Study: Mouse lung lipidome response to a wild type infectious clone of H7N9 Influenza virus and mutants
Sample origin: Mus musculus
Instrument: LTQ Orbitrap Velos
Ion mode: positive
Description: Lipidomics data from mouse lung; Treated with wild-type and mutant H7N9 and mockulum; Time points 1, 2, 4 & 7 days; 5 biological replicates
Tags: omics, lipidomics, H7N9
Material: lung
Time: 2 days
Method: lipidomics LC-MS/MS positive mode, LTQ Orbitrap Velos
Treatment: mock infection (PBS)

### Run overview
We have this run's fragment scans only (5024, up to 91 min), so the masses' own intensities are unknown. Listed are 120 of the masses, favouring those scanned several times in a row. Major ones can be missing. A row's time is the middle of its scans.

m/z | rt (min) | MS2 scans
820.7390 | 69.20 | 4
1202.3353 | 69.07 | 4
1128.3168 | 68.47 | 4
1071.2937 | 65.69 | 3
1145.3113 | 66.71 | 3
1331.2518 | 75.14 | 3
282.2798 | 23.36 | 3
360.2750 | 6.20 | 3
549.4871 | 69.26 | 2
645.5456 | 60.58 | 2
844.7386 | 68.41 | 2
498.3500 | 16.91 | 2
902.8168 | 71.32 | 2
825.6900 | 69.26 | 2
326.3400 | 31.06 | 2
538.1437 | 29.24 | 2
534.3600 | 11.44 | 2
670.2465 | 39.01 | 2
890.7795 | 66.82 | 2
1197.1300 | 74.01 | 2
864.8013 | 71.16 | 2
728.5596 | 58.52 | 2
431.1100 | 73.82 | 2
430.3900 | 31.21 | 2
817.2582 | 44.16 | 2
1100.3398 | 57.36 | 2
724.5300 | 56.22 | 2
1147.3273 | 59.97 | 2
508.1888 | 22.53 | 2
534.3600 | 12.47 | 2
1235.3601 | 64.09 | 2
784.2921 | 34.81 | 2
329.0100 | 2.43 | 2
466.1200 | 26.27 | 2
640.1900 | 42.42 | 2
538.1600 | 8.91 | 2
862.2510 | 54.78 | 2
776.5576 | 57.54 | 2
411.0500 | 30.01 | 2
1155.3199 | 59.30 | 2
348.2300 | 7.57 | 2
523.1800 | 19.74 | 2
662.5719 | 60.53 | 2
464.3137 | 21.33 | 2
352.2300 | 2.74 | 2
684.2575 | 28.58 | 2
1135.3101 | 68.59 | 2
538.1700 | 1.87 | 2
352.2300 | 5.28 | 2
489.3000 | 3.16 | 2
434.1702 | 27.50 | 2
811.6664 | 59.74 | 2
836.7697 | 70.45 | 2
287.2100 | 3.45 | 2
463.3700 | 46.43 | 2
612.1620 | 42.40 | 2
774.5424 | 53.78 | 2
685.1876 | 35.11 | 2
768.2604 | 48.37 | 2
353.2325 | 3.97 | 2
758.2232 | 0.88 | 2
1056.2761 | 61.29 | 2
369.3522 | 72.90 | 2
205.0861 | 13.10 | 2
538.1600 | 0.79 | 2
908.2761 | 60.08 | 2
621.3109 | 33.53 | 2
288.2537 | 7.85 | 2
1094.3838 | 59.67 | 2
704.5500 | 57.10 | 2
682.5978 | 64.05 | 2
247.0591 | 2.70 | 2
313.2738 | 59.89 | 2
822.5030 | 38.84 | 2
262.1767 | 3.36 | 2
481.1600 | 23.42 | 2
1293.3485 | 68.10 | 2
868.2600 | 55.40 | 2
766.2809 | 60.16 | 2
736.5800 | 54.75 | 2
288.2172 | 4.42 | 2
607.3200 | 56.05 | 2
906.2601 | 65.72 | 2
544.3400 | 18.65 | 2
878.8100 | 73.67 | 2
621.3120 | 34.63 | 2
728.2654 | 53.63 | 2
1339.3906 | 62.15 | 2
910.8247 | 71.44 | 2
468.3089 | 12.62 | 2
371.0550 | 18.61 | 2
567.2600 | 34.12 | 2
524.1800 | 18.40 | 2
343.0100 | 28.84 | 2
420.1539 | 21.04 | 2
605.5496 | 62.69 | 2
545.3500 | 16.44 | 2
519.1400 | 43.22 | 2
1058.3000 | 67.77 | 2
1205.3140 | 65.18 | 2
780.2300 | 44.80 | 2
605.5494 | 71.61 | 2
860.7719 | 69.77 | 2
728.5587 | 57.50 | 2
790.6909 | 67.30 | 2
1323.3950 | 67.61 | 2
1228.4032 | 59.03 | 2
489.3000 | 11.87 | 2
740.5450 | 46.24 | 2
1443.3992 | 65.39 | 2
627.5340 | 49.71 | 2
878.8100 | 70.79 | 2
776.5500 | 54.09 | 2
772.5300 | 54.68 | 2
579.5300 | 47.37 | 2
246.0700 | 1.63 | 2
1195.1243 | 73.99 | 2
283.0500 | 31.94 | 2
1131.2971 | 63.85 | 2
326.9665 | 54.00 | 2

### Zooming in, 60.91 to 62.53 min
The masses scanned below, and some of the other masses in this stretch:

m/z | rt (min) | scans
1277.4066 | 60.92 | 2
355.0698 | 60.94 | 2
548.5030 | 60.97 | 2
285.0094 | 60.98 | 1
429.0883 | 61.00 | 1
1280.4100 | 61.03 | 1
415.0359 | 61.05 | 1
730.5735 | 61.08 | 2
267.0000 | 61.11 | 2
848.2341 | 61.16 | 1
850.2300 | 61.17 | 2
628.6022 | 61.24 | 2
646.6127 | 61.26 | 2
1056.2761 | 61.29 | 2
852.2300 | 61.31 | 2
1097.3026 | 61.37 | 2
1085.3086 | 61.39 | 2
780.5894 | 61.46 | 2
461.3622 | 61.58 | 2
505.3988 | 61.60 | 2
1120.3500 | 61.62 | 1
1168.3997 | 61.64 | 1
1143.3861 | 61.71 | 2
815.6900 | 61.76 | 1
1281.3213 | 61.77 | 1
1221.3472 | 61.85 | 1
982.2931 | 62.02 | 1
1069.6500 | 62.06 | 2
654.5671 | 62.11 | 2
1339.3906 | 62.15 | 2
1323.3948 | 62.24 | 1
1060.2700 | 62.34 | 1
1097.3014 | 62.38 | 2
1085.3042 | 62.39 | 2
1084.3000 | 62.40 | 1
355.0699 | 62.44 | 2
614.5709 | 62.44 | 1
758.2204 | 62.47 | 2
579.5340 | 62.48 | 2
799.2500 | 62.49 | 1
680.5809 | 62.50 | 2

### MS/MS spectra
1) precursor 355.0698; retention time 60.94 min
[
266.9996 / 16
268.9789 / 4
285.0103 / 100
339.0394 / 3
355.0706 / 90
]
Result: Likely siloxane background ion. (p = 0.95)

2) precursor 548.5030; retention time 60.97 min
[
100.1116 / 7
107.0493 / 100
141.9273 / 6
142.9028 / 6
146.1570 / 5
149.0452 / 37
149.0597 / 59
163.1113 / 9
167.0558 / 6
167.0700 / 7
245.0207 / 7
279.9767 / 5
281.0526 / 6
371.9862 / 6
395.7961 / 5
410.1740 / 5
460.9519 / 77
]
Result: [M+NH4]+ of C35H62O3; probably Irganox 1076, CCCCCCCCCCCCCCCCCCOC(=O)CCc1cc(C(C)(C)C)c(O)c(C(C)(C)C)c1 or a near isomer. (p = 0.78). Class: Fatty Acyls. A better scan would help confirm this.
Assigned peaks:
107.0493: C7H7O+
149.0597: C9H9O2+
163.1113: C11H15O+
167.0700: C9H11O3+

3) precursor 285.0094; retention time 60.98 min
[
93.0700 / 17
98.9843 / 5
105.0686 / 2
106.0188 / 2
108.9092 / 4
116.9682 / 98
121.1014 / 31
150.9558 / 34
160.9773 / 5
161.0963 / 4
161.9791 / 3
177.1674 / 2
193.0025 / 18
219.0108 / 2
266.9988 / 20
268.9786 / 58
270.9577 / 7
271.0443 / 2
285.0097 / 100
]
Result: Likely inorganic or metal-containing ion. (p = 0.80)

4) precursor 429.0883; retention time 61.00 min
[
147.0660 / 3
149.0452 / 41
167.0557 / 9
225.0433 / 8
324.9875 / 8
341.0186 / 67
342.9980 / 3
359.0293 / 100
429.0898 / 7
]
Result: Likely siloxane background ion. (p = 0.95)

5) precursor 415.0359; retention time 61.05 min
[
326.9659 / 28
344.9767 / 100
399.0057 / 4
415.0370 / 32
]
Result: Likely inorganic or metal-containing ion. (p = 0.80)

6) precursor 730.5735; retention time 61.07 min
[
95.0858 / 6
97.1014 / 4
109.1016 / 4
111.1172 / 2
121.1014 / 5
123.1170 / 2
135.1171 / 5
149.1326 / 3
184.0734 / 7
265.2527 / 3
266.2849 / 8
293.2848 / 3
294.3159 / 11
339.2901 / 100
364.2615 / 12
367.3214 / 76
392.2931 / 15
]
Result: Ion formula C41H81NO7P+; adduct and structure open. (p = 0.99). Class: Glycerophospholipids.
Assigned peaks:
95.0858: C7H11+
121.1014: C9H13+
135.1171: C10H15+
184.0734: C5H15NO4P+
266.2849: C18H36N+
294.3159: C20H40N+
339.2901: C21H39O3+
364.2615: C18H39NO4P+
367.3214: C23H43O3+
392.2931: C20H43NO4P+

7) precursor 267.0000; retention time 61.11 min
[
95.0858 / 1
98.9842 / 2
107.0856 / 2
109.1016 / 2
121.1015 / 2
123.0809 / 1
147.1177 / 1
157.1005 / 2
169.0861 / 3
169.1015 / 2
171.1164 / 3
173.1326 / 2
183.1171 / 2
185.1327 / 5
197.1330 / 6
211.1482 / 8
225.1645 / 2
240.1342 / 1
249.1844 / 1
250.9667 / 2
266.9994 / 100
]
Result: Unassigned.

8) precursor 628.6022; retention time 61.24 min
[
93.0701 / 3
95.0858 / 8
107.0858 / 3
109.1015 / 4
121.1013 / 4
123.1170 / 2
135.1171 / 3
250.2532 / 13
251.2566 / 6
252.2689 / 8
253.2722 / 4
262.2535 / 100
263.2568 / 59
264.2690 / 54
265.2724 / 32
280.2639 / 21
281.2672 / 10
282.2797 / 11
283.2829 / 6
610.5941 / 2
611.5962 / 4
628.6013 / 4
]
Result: Cer 42:3;O2, C42H79NO3, [M+H-H2O]+; ceramide by its class-specific fragments.
Assigned peaks:
95.0858: C7H11+
109.1015: C8H13+
121.1013: C9H13+
250.2532: C17H32N+
252.2689: C17H34N+
262.2535: C18H32N+
264.2690: C18H34N+
280.2639: C18H34NO+
282.2797: C18H36NO+
628.6013: precursor

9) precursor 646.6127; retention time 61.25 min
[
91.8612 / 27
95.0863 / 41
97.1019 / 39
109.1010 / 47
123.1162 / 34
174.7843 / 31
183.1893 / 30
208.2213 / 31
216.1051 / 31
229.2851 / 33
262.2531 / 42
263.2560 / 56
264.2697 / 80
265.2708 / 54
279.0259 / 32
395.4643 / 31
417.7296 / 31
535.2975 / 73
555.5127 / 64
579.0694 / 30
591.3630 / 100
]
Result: Comes out with scan 8, and together they fit one molecule, C42H79NO3, as [M+H-H2O]+ there and [M+H]+ here. So this ion is probably C42H80NO3+.

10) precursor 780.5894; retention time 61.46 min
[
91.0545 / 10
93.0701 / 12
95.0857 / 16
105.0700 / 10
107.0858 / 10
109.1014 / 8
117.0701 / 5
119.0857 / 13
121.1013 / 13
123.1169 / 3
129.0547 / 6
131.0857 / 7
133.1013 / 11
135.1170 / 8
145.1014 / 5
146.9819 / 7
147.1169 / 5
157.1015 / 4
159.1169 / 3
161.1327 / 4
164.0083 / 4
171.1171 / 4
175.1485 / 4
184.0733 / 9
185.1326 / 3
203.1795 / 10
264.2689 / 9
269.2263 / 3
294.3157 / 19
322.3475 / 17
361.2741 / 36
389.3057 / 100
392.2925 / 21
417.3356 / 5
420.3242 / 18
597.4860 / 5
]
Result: Ion formula C45H83NO7P+; adduct and structure open. (p = 1.00). Class: Glycerophospholipids.
Assigned peaks:
91.0545: C7H7+
93.0701: C7H9+
95.0857: C7H11+
105.0700: C8H9+
107.0858: C8H11+
109.1014: C8H13+
117.0701: C9H9+
119.0857: C9H11+
121.1013: C9H13+
129.0547: C6H9O3+
131.0857: C10H11+
133.1013: C10H13+
135.1170: C10H15+
145.1014: C11H13+
147.1169: C11H15+
184.0733: C5H15NO4P+
203.1795: C15H23+
264.2689: C18H34N+
294.3157: C20H40N+
322.3475: C22H44N+
361.2741: C23H37O3+
389.3057: C25H41O3+
392.2925: C20H43NO4P+
417.3356: C27H45O3+
420.3242: C22H47NO4P+
597.4860: C32H70O7P+

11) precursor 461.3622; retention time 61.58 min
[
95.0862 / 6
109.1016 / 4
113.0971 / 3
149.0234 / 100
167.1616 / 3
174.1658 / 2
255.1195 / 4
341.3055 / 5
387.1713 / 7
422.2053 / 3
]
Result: C29H49O4+; most likely C29H48O4 as [M+H]+. No structure assigned. (p = 0.88). Class: Benzene and substituted derivatives.
Assigned peaks:
95.0862: C7H11+
149.0234: C8H5O3+
341.3055: C21H41O3+
Structure candidates for C29H48O4 [M+H]+, most likely first:
0.19 1-O-decyl 2-O-undecyl benzene-1,2-dicarboxylate, CCCCCCCCCCCOC(=O)c1ccccc1C(=O)OCCCCCCCCCC
0.07 2-henicosoxycarbonylbenzoic acid, CCCCCCCCCCCCCCCCCCCCCOC(=O)c1ccccc1C(=O)O
0.03 1-O-decyl 2-O-(9-methyldecyl) benzene-1,2-dicarboxylate, CCCCCCCCCCOC(=O)c1ccccc1C(=O)OCCCCCCCCC(C)C
0.71 not listed

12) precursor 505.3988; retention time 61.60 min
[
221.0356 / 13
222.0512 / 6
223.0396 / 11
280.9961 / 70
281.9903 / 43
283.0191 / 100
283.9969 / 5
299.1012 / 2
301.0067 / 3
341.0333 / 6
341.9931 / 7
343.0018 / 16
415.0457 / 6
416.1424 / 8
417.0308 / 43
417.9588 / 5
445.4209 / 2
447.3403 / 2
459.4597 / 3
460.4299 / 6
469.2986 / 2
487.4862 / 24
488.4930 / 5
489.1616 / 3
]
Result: Likely siloxane background ion. A better scan would help confirm this. (p = 0.93)

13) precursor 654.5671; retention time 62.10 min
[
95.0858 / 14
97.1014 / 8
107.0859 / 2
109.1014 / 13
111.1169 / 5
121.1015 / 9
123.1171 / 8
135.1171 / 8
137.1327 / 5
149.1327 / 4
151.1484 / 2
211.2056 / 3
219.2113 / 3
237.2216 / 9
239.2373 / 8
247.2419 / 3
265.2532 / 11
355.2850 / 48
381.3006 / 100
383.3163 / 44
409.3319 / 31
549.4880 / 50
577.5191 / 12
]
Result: Ion formula probably C39H76NO6+.
Assigned peaks:
95.0858: C7H11+
97.1014: C7H13+
109.1014: C8H13+
111.1169: C8H15+
121.1015: C9H13+
123.1171: C9H15+
135.1171: C10H15+
137.1327: C10H17+
237.2216: C16H29O+
239.2373: C16H31O+
265.2532: C18H33O+
355.2850: C21H39O4+
381.3006: C23H41O4+
383.3163: C23H43O4+
409.3319: C25H45O4+
549.4880: C35H65O4+
577.5191: C37H69O4+ (C2H7NO2 lost)

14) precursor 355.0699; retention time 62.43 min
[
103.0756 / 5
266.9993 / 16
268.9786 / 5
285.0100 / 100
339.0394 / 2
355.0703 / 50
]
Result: Likely siloxane background ion. (p = 0.95)

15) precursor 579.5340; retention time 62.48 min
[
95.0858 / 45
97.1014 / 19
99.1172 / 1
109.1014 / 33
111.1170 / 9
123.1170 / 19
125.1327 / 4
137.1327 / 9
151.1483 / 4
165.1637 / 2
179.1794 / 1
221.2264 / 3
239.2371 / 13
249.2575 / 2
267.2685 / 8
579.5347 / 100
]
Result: Ion formula C37H71O4+; adduct and structure open. (p = 1.00). Class: Glycerolipids.
Assigned peaks:
95.0858: C7H11+
97.1014: C7H13+
109.1014: C8H13+
111.1170: C8H15+
123.1170: C9H15+
125.1327: C9H17+
137.1327: C10H17+
151.1483: C11H19+
165.1637: C12H21+
221.2264: C16H29+
239.2371: C16H31O+
249.2575: C18H33+
267.2685: C18H35O+
579.5347: precursor

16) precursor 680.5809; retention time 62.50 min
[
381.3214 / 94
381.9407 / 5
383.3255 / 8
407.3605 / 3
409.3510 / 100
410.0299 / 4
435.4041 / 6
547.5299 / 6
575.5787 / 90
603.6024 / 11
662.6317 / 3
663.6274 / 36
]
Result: Ion formula C41H78NO6+; adduct and structure open. A better scan would help confirm this.

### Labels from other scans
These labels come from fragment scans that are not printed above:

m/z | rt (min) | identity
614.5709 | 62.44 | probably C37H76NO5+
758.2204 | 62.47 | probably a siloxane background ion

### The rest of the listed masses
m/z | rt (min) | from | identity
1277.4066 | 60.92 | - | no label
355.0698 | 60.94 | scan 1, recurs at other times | probably a siloxane background ion (perhaps background, or a peak's tail)
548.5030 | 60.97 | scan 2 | likely Irganox 1076 or an isomer, C35H62O3 [M+NH4]+, usually a lab contaminant
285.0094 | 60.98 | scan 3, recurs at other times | probably an inorganic or metal-containing ion (perhaps background, or a peak's tail)
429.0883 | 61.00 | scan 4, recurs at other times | probably a siloxane background ion (perhaps background, or a peak's tail)
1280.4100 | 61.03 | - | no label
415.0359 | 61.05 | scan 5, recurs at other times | probably an inorganic or metal-containing ion (perhaps background, or a peak's tail)
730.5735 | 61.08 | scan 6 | C41H81NO7P+
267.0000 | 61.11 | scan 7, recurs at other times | no label (perhaps background, or a peak's tail)
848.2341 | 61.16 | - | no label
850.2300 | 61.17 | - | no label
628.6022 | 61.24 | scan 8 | Cer 42:3;O2, C42H79NO3 [M+H-H2O]+
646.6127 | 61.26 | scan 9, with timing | probably [M+H]+ of the molecule that gives 628.6022 (Cer 42:3;O2)
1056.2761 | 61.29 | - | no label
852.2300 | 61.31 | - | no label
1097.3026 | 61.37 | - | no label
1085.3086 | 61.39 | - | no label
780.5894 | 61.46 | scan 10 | C45H83NO7P+
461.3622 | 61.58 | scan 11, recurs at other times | probably C29H48O4 [M+H]+ (perhaps background, or a peak's tail)
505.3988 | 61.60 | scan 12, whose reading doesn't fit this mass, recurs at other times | no label (perhaps background, or a peak's tail)
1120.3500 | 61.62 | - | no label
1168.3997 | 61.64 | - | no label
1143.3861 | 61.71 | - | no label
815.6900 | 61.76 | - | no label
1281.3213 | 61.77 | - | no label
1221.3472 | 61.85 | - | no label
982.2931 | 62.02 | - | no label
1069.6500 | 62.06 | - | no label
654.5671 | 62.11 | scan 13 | tentatively C39H76NO6+
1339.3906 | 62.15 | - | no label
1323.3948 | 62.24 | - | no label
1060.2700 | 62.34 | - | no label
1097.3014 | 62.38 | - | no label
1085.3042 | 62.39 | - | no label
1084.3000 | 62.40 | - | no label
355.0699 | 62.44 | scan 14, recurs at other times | probably a siloxane background ion (perhaps background, or a peak's tail)
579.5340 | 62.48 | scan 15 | C37H71O4+
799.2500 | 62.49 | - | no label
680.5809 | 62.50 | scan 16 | probably C41H78NO6+

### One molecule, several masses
- At 61.24 min, 2 masses probably come from one molecule, Cer 42:3;O2 (C42H79NO3): 628.6022 [M+H-H2O]+ and 646.6127 [M+H]+.